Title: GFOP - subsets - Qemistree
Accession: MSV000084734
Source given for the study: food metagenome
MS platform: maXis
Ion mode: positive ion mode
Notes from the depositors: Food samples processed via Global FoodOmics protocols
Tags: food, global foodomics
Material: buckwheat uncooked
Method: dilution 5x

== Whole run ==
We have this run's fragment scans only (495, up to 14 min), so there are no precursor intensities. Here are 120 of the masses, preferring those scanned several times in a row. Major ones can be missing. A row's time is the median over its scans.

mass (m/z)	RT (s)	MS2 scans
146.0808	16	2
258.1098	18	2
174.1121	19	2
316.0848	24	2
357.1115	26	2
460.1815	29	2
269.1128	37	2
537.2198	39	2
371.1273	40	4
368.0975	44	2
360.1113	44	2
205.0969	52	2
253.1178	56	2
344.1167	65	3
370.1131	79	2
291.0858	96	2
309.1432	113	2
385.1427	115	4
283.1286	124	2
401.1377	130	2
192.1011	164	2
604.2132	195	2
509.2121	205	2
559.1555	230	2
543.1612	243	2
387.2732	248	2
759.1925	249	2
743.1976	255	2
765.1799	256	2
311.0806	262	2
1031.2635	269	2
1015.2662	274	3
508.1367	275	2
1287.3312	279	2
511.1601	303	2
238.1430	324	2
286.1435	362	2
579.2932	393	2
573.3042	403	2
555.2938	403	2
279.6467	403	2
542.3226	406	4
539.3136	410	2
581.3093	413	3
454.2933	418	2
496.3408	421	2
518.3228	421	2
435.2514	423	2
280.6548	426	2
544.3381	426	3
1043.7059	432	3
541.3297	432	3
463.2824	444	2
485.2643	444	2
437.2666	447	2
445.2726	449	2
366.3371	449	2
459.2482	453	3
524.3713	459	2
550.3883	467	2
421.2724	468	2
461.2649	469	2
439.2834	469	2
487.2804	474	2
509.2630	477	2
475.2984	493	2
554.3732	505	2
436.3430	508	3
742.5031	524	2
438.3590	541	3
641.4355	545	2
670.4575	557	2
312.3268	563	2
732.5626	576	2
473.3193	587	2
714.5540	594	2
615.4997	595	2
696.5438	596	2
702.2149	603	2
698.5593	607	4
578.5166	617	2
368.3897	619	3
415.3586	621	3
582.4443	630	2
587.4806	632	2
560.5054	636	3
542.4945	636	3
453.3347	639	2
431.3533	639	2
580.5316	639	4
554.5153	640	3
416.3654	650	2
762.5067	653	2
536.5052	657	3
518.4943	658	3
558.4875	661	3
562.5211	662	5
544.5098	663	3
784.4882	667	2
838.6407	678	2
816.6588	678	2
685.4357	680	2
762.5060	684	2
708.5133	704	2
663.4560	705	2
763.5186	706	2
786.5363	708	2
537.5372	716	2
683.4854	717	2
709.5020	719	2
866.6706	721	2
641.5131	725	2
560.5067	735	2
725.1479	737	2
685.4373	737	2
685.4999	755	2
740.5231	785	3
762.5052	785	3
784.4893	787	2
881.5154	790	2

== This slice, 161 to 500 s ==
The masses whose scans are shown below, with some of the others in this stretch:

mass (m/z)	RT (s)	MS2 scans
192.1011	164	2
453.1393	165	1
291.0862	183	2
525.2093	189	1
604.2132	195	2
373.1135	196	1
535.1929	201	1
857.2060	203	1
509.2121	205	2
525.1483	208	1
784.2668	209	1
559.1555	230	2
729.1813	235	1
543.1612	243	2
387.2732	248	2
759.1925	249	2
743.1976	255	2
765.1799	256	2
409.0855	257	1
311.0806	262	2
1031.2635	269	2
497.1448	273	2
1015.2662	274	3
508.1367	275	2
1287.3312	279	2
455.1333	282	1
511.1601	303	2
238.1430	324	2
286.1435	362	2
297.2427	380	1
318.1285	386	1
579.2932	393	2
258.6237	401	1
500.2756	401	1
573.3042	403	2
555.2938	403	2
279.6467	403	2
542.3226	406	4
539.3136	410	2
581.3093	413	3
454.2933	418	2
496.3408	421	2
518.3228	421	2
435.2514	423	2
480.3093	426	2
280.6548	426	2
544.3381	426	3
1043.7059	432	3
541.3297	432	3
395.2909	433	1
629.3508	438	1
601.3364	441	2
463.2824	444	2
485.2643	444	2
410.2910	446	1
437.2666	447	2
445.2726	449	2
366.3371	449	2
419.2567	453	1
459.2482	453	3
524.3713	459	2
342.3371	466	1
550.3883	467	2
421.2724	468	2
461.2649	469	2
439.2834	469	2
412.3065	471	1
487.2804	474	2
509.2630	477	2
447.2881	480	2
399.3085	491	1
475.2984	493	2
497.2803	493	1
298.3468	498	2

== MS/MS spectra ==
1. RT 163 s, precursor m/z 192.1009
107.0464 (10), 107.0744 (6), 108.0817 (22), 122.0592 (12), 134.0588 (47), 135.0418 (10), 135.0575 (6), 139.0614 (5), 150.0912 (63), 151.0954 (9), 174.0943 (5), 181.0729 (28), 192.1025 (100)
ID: Composition C11H14NO2+; not identified further.
Annotated peaks:
- 108.0817 = C7H10N+ (C4H4O2 lost)
- 122.0592 = C7H8NO+ (C4H6O lost)
- 134.0588 = C8H8NO+ (C3H6O lost)
- 150.0912 = C9H12NO+ (C2H2O lost)
- 192.1025 = C11H14NO2+ (precursor)

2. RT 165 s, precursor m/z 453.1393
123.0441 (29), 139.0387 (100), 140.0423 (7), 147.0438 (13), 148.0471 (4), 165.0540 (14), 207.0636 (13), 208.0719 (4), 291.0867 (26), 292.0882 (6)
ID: [M+H]+ of C21H24O11; a weak lead is Catechin 7-O-glucopyranoside, OCC1OC(Oc2cc(O)c3c(c2)OC(c2ccc(O)c(O)c2)C(O)C3)C(O)C(O)C1O or something close to it. Likely class: Flavonoids.
Candidates for C21H24O11 [M+H]+, with the chance of each:
- 31% Catechin 7-O-glucopyranoside, OCC1OC(Oc2cc(O)c3c(c2)OC(c2ccc(O)c(O)c2)C(O)C3)C(O)C(O)C1O
- 17% Catechin-5-O-glucoside, OCC1OC(Oc2cc(O)cc3c2CC(O)C(c2ccc(O)c(O)c2)O3)C(O)C(O)C1O
- 7% Catechin 4'-O-glucopyranoside, OCC1OC(Oc2ccc(C3Oc4cc(O)cc(O)c4CC3O)cc2O)C(O)C(O)C1O
- 5% Catechin 3'-glucoside, OCC1OC(Oc2cc(C3Oc4cc(O)cc(O)c4CC3O)ccc2O)C(O)C(O)C1O
- 40% none of these
Annotated peaks:
- 123.0441 = C7H7O2+
- 139.0387 = C7H7O3+
- 147.0438 = C9H7O2+
- 165.0540 = C9H9O3+
- 207.0636 = C11H11O4+
- 291.0867 = C15H15O6+ (C6H10O5 lost)

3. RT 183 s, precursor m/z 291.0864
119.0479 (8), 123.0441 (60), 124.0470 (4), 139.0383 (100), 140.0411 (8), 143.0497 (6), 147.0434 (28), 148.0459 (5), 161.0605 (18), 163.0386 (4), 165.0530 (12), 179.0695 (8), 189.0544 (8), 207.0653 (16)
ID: [M+H]+ of epicatechin (C15H14O6); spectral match. Oc1cc(O)c2c(c1)OC(c1ccc(O)c(O)c1)C(O)C2 The spectrum does not separate it from 3`,4,4`,5,7-Pentahydroxyflavan (Oc1cc(O)c2c(c1)OC(c1ccc(O)c(O)c1)CC2O).
Annotated peaks:
- 119.0479 = C8H7O+ (C7H8O5 lost)
- 123.0441 = C7H7O2+ (C8H8O4 lost)
- 139.0383 = C7H7O3+ (C8H8O3 lost)
- 143.0497 = C10H7O+ (C5H8O5 lost)
- 147.0434 = C9H7O2+ (C6H8O4 lost)
- 161.0605 = C10H9O2+ (C5H6O4 lost)
- 163.0386 = C9H7O3+ (C6H8O3 lost)
- 165.0530 = C9H9O3+ (C6H6O3 lost)
- 179.0695 = C10H11O3+ (C5H4O3 lost)
- 189.0544 = C11H9O3+ (C4H6O3 lost)
- 207.0653 = C11H11O4+ (C4H4O2 lost)

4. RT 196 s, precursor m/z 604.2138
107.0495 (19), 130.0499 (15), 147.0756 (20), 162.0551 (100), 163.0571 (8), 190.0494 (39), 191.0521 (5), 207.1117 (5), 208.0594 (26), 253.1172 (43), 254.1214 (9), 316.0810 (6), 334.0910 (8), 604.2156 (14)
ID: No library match. No formula scored well. Fragments with one fitting formula: 147.0756 C5H11N2O3+, 130.0499 C5H8NO3+.

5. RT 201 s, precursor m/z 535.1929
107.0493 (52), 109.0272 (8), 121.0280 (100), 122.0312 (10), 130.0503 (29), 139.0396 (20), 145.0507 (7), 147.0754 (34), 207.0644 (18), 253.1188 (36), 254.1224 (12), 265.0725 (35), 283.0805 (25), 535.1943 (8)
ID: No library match. Candidate ion formulas, none certain: C25H31N2O11+, score 0.12. Fragments with one fitting formula: 147.0754 C5H11N2O3+.

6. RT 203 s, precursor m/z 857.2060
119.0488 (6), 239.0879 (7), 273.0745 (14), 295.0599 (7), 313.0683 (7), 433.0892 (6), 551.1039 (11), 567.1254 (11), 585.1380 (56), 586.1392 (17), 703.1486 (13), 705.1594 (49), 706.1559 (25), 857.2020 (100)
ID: Likely formula C45H38O16 ([M+Na]+, ion C45H38NaO16+).
Candidates for C45H38O16 [M+Na]+, with the chance of each:
- 18% Fisetinidol-(4beta->8)-catechin-(6->4beta)-ent-fisetinidol, Oc1ccc2c(c1)OC(c1ccc(O)c(O)c1)C(O)C2c1c(O)c2c(c(C3c4ccc(O)cc4OC(c4ccc(O)c(O)c4)C3O)c1O)OC(c1ccc(O)c(O)c1)C(O)C2
- 4% Oc1ccc(C2Oc3c(ccc(O)c3O)C(OC3c4cc(C5c6ccc(O)c(O)c6OC(c6ccc(O)cc6)C5O)c(O)c(O)c4OC(c4ccc(O)cc4)C3O)C2O)cc1
- 4% Oc1ccc(C2c3c(c4c(c5c3OC(c3ccc(O)c(O)c3)C(O)C5c3ccc(O)cc3O)OC(c3ccc(O)c(O)c3)C(O)C4)OC(c3ccc(O)c(O)c3)C2O)c(O)c1
- 74% none of these
Annotated peaks:
- 119.0488 = C8H7O+
- 239.0879 = C10H16NaO5+
- 295.0599 = C17H11O5+
- 703.1486 = C39H27O13+ (C6H11NaO3 lost)
- 857.2020 = C45H38NaO16+ (precursor)

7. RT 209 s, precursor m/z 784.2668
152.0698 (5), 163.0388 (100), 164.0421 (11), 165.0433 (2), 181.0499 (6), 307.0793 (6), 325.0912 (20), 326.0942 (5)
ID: Ion formula probably C35H46NO19+.
Annotated peaks:
- 152.0698 = C8H10NO2+
- 163.0388 = C9H7O3+
- 181.0499 = C9H9O4+
- 307.0793 = C15H15O7+
- 325.0912 = C15H17O8+

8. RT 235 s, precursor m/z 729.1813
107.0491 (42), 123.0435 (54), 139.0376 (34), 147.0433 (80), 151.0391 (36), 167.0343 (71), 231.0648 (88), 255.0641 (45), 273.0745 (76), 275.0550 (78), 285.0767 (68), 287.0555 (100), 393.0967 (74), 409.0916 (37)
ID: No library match. Candidate ion formulas, none certain: C38H33O15+, score 0.22.

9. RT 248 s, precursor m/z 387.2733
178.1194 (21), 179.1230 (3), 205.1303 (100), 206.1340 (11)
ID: Composition C20H36N4NaO2+; not identified further.
Annotated peaks:
- 178.1194 = C9H17NNaO+
- 205.1303 = C10H18N2NaO+ (C10H18N2O lost)

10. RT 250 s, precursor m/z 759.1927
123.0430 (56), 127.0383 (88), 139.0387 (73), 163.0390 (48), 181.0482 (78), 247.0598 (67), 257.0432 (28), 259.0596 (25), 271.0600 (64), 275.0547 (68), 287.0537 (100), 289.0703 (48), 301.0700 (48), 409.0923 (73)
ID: Likely formula C39H34O16 ([M+H]+, ion C39H35O16+).
Annotated peaks:
- 123.0430 = C7H7O2+
- 127.0383 = C6H7O3+
- 139.0387 = C7H7O3+
- 163.0390 = C9H7O3+
- 181.0482 = C9H9O4+
- 247.0598 = C13H11O5+
- 257.0432 = C14H9O5+
- 259.0596 = C14H11O5+
- 271.0600 = C15H11O5+
- 275.0547 = C14H11O6+
- 287.0537 = C15H11O6+
- 289.0703 = C15H13O6+
- 301.0700 = C16H13O6+
- 409.0923 = C22H17O8+

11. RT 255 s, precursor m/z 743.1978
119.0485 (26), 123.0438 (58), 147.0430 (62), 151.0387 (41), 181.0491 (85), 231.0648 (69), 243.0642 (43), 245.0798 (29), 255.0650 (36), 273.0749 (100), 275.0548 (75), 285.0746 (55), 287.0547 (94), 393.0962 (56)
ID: Likely formula C39H34O15 ([M+H]+, ion C39H35O15+).
Annotated peaks:
- 119.0485 = C8H7O+
- 123.0438 = C7H7O2+
- 147.0430 = C9H7O2+
- 151.0387 = C8H7O3+
- 181.0491 = C9H9O4+
- 231.0648 = C13H11O4+
- 243.0642 = C14H11O4+
- 245.0798 = C14H13O4+
- 255.0650 = C15H11O4+
- 273.0749 = C15H13O5+
- 275.0548 = C14H11O6+
- 285.0746 = C16H13O5+
- 287.0547 = C15H11O6+
- 393.0962 = C22H17O7+

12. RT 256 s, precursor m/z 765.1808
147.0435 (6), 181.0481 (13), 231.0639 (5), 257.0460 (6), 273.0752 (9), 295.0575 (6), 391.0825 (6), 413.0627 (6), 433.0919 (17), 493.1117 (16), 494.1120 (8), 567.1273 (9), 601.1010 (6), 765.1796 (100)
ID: Comes out with scan 11, and the two masses fit one molecule, C39H34O15, as [M+H]+ there and [M+Na]+ here. The ion is then C39H34NaO15+.
Candidates for C39H34O15 [M+Na]+, with the chance of each:
- 8% COc1cc(C(=O)OC2Cc3c(O)cc(O)c(C4c5c(O)cc(O)cc5OC(c5ccc(O)cc5)C4O)c3OC2c2ccc(O)c(O)c2)cc(O)c1OC
- 6% COc1cc(C(=O)OC2Cc3c(O)cc(O)c(C4c5ccc(O)cc5OC(c5ccc(O)c(O)c5)C4O)c3OC2c2ccc(O)c(O)c2)cc(OC)c1O (in silico)
- 5% COc1cc(C(=O)OC2Cc3c(O)cc(O)c(C4CC(c5ccc(O)c(O)c5)Oc5cc(O)cc(O)c54)c3OC2c2ccc(O)c(O)c2)cc(O)c1OC
- 81% none of these
Annotated peaks:
- 147.0435 = C9H7O2+
- 273.0752 = C15H13O5+
- 601.1010 = C31H21O13+ (C8H13NaO2 lost)
- 765.1796 = C39H34NaO15+ (precursor)

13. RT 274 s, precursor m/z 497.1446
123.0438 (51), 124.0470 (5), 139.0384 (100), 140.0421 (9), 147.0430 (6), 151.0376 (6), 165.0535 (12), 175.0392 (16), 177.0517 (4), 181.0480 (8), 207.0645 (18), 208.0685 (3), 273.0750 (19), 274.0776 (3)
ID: Ion formula probably C26H25O10+.
Candidates for C26H24O10 [M+H]+, with the chance of each:
- 13% COc1cc(C=CC(=O)OC2Cc3c(O)cc(O)cc3OC2c2ccc(O)c(O)c2)cc(OC)c1O (in silico)
- 87% none of these
Annotated peaks:
- 123.0438 = C7H7O2+
- 139.0384 = C7H7O3+
- 147.0430 = C9H7O2+
- 151.0376 = C8H7O3+
- 165.0535 = C9H9O3+
- 175.0392 = C10H7O3+
- 181.0480 = C9H9O4+
- 207.0645 = C11H11O4+
- 273.0750 = C15H13O5+

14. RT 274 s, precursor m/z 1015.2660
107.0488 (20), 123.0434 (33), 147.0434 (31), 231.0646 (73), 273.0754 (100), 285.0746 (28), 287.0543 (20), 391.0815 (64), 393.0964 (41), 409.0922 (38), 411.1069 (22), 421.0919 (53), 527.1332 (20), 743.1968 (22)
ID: Ion formula probably C54H47O20+.
Annotated peaks:
- 107.0488 = C7H7O+
- 123.0434 = C7H7O2+
- 147.0434 = C9H7O2+
- 231.0646 = C13H11O4+
- 273.0754 = C15H13O5+
- 285.0746 = C16H13O5+
- 287.0543 = C15H11O6+
- 391.0815 = C22H15O7+
- 393.0964 = C22H17O7+
- 409.0922 = C22H17O8+
- 411.1069 = C22H19O8+
- 421.0919 = C23H17O8+

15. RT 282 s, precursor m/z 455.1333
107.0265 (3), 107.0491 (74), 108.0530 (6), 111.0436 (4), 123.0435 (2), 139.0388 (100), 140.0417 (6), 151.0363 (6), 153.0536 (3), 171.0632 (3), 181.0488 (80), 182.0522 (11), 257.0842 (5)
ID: Likely formula C24H22O9 ([M+H]+, ion C24H23O9+).
Annotated peaks:
- 107.0491 = C7H7O+
- 139.0388 = C7H7O3+
- 181.0488 = C9H9O4+

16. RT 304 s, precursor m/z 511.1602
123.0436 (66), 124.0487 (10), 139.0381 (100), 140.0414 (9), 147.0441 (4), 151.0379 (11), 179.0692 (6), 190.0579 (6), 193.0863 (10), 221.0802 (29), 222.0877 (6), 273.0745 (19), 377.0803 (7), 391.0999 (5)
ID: Likely formula C27H26O10 ([M+H]+, ion C27H27O10+). Likely class: Flavonoids.
Candidates for C27H26O10 [M+H]+, with the chance of each:
- 19% COc1cc(C=CC(=O)OC2Cc3c(O)cc(O)cc3OC2c2ccc(O)c(O)c2)cc(OC)c1OC (in silico)
- 81% none of these
Annotated peaks:
- 123.0436 = C7H7O2+
- 139.0381 = C7H7O3+
- 147.0441 = C9H7O2+
- 151.0379 = C8H7O3+
- 179.0692 = C10H11O3+
- 193.0863 = C11H13O3+
- 221.0802 = C12H13O4+
- 273.0745 = C15H13O5+
- 377.0803 = C25H13O4+
- 391.0999 = C19H19O9+ (C8H8O lost)

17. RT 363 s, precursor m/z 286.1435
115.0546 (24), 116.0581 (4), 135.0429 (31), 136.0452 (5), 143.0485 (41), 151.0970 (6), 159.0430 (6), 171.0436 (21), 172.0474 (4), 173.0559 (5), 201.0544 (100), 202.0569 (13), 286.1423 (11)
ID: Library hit: Piperine; C17H19NO3; [M+H]+; O=C(C=CC=Cc1ccc2c(c1)OCO2)N1CCCCC1.
Annotated peaks:
- 115.0546 = C9H7+ (C8H13NO3 lost)
- 135.0429 = C8H7O2+ (C9H13NO lost)
- 143.0485 = C10H7O+ (C7H13NO2 lost)
- 159.0430 = C10H7O2+ (C7H13NO lost)
- 171.0436 = C11H7O2+ (C6H13NO lost)
- 201.0544 = C12H9O3+ (*C(=O)C=CC=Cc1ccc2c(c1)OCO2)
- 286.1423 = C17H20NO3+ (precursor)

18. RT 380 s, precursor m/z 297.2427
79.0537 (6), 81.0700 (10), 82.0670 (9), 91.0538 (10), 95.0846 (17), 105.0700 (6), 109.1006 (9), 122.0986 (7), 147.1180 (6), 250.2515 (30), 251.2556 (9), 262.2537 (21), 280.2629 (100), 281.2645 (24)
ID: Composition C18H33O3+; not identified further. A better scan would help confirm this. Much of the strong signal is not assigned to this ion.

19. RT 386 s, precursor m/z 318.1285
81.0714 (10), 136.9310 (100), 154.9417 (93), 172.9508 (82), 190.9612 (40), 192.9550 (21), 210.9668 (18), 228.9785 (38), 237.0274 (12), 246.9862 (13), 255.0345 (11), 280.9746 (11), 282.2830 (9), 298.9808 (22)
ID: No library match. No formula scored well.

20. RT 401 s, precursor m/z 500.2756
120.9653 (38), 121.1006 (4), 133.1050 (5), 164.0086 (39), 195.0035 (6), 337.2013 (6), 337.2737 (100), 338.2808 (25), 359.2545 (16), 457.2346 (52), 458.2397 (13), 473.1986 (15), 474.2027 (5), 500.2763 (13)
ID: [M+Na]+ of LPE 18:2, C23H44NO7P.
Annotated peaks:
- 121.1006 = C9H13+
- 164.0086 = C2H8NNaO4P+
- 337.2737 = C21H37O3+ (C2H7NNaO4P lost)
- 359.2545 = C21H36NaO3+ (C2H8NO4P lost)
- 457.2346 = C21H39NaO7P+ (C2H5N lost)
- 500.2763 = C23H44NNaO7P+ (precursor)

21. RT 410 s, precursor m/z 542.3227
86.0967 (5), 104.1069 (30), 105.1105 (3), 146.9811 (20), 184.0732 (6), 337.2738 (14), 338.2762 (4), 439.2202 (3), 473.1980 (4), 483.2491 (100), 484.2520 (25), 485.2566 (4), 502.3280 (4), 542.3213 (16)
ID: Likely formula C26H50NO7P ([M+Na]+, ion C26H50NNaO7P+). Likely class: Glycerophospholipids.
Annotated peaks:
- 86.0967 = C5H12N+
- 104.1069 = C5H14NO+
- 146.9811 = C2H5NaO4P+
- 337.2738 = C21H37O3+
- 483.2491 = C23H41NaO7P+ (C3H9N lost)
- 542.3213 = C26H50NNaO7P+ (precursor)

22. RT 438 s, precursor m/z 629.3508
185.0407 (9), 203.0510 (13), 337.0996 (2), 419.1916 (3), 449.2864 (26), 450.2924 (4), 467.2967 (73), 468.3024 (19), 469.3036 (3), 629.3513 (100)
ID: Likely formula C30H54O12 ([M+Na]+, ion C30H54NaO12+).
Candidates for C30H54O12 [M+Na]+, with the chance of each:
- 12% CCCCCCCCC=CCCCCCCCC(=O)OCC1OC(CO)(OC2OC(CO)C(O)C(O)C2O)C(O)C1O
- 6% CCCCCCCCC=CCCCCCCCC(=O)OCC1OC(OC2OC(CO)C(O)C(O)C2O)C(O)C(O)C1O
- 6% CCCCCCCCC=CCCCCCCCC(=O)OC1C(O)C(CO)OC1(CO)OC1OC(CO)C(O)C(O)C1O
- 6% CCCCCCCCC=CCCCCCCCC(=O)OCC1OC(OC2(CO)OC(CO)C(O)C2O)C(O)C(O)C1O
- 4% CCCCCCCCC=CCCCCCCCC(=O)OCC1(OC2OC(CO)C(O)C(O)C2O)OC(CO)C(O)C1O
- 66% none of these
Annotated peaks:
- 185.0407 = C6H10NaO5+
- 203.0510 = C6H12NaO6+
- 449.2864 = C24H42NaO6+ (C6H12O6 lost)
- 467.2967 = C24H44NaO7+ (C6H10O5 lost)
- 629.3513 = C30H54NaO12+ (precursor)

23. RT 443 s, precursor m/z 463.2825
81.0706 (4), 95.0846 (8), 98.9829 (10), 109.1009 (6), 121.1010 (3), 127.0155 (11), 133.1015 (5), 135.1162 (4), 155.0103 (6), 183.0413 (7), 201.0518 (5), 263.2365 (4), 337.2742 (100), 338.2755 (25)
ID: [M+H]+ of C23H43O7P; a weak lead is CCCCCC=CCC=CCCCCCCCC(=O)OCC(O)COP(=O)(O)OCC or something close to it.
Candidates for C23H43O7P [M+H]+, with the chance of each:
- 41% CCCCCC=CCC=CCCCCCCCC(=O)OCC(O)COP(=O)(O)OCC
- 5% CCCCCC=CCC=CCCCCCCCC(=O)OC(CO)COP(=O)(O)OCC (in silico)
- 54% none of these
Annotated peaks:
- 95.0846 = C7H11+
- 98.9829 = H4O4P+
- 109.1009 = C8H13+
- 127.0155 = C2H8O4P+
- 133.1015 = C10H13+
- 155.0103 = C3H8O5P+
- 183.0413 = C5H12O5P+
- 201.0518 = C5H14O6P+
- 263.2365 = C18H31O+
- 337.2742 = C21H37O3+ (C2H7O4P lost)

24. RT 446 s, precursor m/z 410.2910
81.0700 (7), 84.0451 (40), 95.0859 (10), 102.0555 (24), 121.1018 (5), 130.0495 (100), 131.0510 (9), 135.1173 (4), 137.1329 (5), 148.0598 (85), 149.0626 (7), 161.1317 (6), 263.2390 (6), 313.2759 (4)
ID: Likely formula C23H39NO5 ([M+H]+, ion C23H40NO5+).
Annotated peaks:
- 81.0700 = C6H9+
- 84.0451 = C4H6NO+
- 95.0859 = C7H11+
- 102.0555 = C4H8NO2+
- 121.1018 = C9H13+
- 130.0495 = C5H8NO3+
- 135.1173 = C10H15+
- 137.1329 = C10H17+
- 148.0598 = C5H10NO4+
- 161.1317 = C12H17+

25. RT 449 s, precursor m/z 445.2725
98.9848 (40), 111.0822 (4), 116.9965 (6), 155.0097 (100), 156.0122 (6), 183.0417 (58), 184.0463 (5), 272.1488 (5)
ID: Appears at about the same time as scan 23, and together they fit one molecule, C23H43O7P, as [M+H]+ there and [M+H-H2O]+ here. The ion is then C23H42O6P+.
Annotated peaks:
- 98.9848 = H4O4P+
- 155.0097 = C3H8O5P+
- 183.0417 = C5H12O5P+

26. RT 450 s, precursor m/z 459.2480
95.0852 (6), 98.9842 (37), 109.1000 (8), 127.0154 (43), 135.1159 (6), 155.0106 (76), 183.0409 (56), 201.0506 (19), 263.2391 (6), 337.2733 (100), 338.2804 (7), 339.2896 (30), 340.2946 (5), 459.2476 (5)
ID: Likely formula C21H41O7P ([M+Na]+, ion C21H41NaO7P+). A better scan would help confirm this.
Annotated peaks:
- 95.0852 = C7H11+
- 109.1000 = C8H13+
- 135.1159 = C10H15+
- 337.2733 = C19H38NaO3+ (C2H3O4P lost)
- 459.2476 = C21H41NaO7P+ (precursor)

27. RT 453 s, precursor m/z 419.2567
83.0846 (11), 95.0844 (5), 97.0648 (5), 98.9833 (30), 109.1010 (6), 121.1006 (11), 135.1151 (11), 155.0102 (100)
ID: Ion formula probably C21H40O6P+. Likely class: Glycerophospholipids. A better scan would help confirm this.
Annotated peaks:
- 83.0846 = C6H11+
- 95.0844 = C7H11+
- 97.0648 = C6H9O+
- 98.9833 = H4O4P+
- 109.1010 = C8H13+
- 121.1006 = C9H13+
- 155.0102 = C3H8O5P+

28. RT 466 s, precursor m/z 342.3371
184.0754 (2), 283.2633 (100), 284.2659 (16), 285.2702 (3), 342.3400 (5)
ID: [M]+ of C21H44NO2; a weak lead is hexadecanoylcholine, CCCCCCCCCCCCCCCC(=O)OCC[N+](C)(C)C or something close to it.
Candidates for C21H44NO2 [M]+, with the chance of each:
- 43% hexadecanoylcholine, CCCCCCCCCCCCCCCC(=O)OCC[N+](C)(C)C
- 57% none of these
Annotated peaks:
- 283.2633 = C18H35O2+ (C3H9N lost)

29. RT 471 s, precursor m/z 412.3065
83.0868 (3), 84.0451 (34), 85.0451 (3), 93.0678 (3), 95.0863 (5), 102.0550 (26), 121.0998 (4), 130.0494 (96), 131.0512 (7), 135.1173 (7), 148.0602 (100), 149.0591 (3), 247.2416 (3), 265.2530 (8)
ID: A weak lead: FA 18:1 amide of glutamic acid, C23H41NO5, [M+H]+.
Annotated peaks:
- 84.0451 = C4H6NO+
- 95.0863 = C7H11+
- 102.0550 = C4H8NO2+
- 121.0998 = C9H13+
- 130.0494 = C5H8NO3+
- 135.1173 = C10H15+
- 148.0602 = C5H10NO4+
- 265.2530 = C18H33O+ (C5H9NO4 lost)

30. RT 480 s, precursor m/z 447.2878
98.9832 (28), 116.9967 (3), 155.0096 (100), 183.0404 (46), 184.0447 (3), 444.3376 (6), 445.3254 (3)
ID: Ion formula probably C23H44O6P+. Another ion of the same compound would help confirm this.
Annotated peaks:
- 98.9832 = H4O4P+
- 155.0096 = C3H8O5P+
- 183.0404 = C5H12O5P+

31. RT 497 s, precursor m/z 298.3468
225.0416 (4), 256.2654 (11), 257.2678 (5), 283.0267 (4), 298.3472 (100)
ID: Ion formula probably C20H44N+.

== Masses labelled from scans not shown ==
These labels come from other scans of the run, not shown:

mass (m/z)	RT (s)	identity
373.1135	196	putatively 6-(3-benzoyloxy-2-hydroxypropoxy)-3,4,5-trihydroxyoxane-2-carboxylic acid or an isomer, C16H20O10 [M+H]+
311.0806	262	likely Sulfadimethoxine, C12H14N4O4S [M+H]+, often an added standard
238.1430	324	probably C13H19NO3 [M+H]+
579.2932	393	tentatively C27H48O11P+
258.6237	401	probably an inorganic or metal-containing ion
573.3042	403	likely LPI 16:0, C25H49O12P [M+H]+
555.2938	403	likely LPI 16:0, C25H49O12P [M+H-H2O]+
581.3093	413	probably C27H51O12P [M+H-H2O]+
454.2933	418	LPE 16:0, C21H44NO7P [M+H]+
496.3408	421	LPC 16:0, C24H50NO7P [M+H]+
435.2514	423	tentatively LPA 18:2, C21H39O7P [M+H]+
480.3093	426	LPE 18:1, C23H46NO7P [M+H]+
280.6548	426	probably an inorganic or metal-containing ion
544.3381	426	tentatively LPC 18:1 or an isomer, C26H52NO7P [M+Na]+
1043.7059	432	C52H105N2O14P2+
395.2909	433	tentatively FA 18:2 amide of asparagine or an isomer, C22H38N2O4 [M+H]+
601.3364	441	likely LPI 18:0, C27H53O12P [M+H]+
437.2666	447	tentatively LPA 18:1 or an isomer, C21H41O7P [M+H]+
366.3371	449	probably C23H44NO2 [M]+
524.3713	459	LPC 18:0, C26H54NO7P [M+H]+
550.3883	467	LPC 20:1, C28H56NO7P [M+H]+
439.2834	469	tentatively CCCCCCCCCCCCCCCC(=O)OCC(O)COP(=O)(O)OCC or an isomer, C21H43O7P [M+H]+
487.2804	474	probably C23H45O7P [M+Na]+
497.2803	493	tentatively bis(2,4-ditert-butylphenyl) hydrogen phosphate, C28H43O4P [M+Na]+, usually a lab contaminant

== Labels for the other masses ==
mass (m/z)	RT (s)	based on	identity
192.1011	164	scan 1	C11H14NO2+
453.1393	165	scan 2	tentatively Catechin 7-O-glucopyranoside or an isomer, C21H24O11 [M+H]+
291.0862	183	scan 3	putatively epicatechin or an isomer, C15H14O6 [M+H]+
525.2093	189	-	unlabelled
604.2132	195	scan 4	unlabelled
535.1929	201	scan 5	unlabelled
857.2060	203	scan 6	probably C45H38O16 [M+Na]+
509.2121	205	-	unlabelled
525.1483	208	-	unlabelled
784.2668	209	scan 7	tentatively C35H46NO19+
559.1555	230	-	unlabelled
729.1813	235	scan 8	unlabelled
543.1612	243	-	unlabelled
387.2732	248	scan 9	C20H36N4NaO2+
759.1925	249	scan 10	probably C39H34O16 [M+H]+
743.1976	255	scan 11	probably C39H34O15 [M+H]+
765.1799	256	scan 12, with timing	probably [M+Na]+ of the molecule that gives 743.1976 (C39H34O15)
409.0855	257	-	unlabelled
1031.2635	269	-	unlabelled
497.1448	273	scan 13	tentatively C26H25O10+
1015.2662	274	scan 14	tentatively C54H47O20+
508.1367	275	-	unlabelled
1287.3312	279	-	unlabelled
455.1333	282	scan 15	probably C24H22O9 [M+H]+
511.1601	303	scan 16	probably C27H26O10 [M+H]+
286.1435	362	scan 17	putatively Piperine, C17H19NO3 [M+H]+
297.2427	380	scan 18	probably C18H33O3+ (the spectrum may be mixed)
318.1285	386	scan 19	unlabelled
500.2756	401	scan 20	LPE 18:2, C23H44NO7P [M+Na]+
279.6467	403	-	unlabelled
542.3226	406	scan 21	probably C26H50NO7P [M+Na]+
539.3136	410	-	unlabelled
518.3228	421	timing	probably [M+Na]+ of the molecule that gives 496.3408 (LPC 16:0)
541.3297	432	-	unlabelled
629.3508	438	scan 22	probably C30H54O12 [M+Na]+
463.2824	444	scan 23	tentatively CCCCCC=CCC=CCCCCCCCC(=O)OCC(O)COP(=O)(O)OCC or an isomer, C23H43O7P [M+H]+
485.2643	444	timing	probably [M+Na]+ of the molecule that gives 463.2824 (tentatively CCCCCC=CCC=CCCCCCCCC(=O)OCC(O)COP(=O)(O)OCC or an isomer)
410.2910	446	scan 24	probably C23H39NO5 [M+H]+
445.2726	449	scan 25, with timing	probably [M+H-H2O]+ of the molecule that gives 463.2824 (tentatively CCCCCC=CCC=CCCCCCCCC(=O)OCC(O)COP(=O)(O)OCC or an isomer)
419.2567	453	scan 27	tentatively C21H40O6P+
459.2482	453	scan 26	probably C21H41O7P [M+Na]+
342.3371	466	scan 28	tentatively hexadecanoylcholine or an isomer, C21H44NO2 [M]+
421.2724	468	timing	probably [M+H-H2O]+ of the molecule that gives 439.2834 (tentatively CCCCCCCCCCCCCCCC(=O)OCC(O)COP(=O)(O)OCC or an isomer)
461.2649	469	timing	probably [M+Na]+ of the molecule that gives 439.2834 (tentatively CCCCCCCCCCCCCCCC(=O)OCC(O)COP(=O)(O)OCC or an isomer)
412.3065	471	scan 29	tentatively FA 18:1 amide of glutamic acid, C23H41NO5 [M+H]+
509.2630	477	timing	probably [M+2Na-H]+ of the molecule that gives 487.2804 (C23H45O7P)
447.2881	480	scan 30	tentatively C23H44O6P+
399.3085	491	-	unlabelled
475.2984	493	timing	probably [M+H]+ of the molecule that gives 497.2803 (C28H43O4P), usually a lab contaminant
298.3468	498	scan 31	tentatively C20H44N+

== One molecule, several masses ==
- At 255 s, 2 masses probably come from one molecule, C39H34O15: 743.1976 [M+H]+ and 765.1799 [M+Na]+.
- At 421 s, 2 masses probably come from one molecule, LPC 16:0 (C24H50NO7P): 496.3408 [M+H]+ and 518.3228 [M+Na]+.
- At 444 s, 3 masses probably come from one molecule, tentatively CCCCCC=CCC=CCCCCCCCC(=O)OCC(O)COP(=O)(O)OCC or an isomer (C23H43O7P): 463.2824 [M+H]+, 485.2643 [M+Na]+ and 445.2726 [M+H-H2O]+.
- At 469 s, 3 masses probably come from one molecule, tentatively CCCCCCCCCCCCCCCC(=O)OCC(O)COP(=O)(O)OCC or an isomer (C21H43O7P): 439.2834 [M+H]+, 461.2649 [M+Na]+ and 421.2724 [M+H-H2O]+.
- At 474 s, 2 masses probably come from one molecule, C23H45O7P: 487.2804 [M+Na]+ and 509.2630 [M+2Na-H]+.
- At 493 s, 2 masses probably come from one molecule, tentatively bis(2,4-ditert-butylphenyl) hydrogen phosphate (C28H43O4P), usually a lab contaminant: 497.2803 [M+Na]+ and 475.2984 [M+H]+.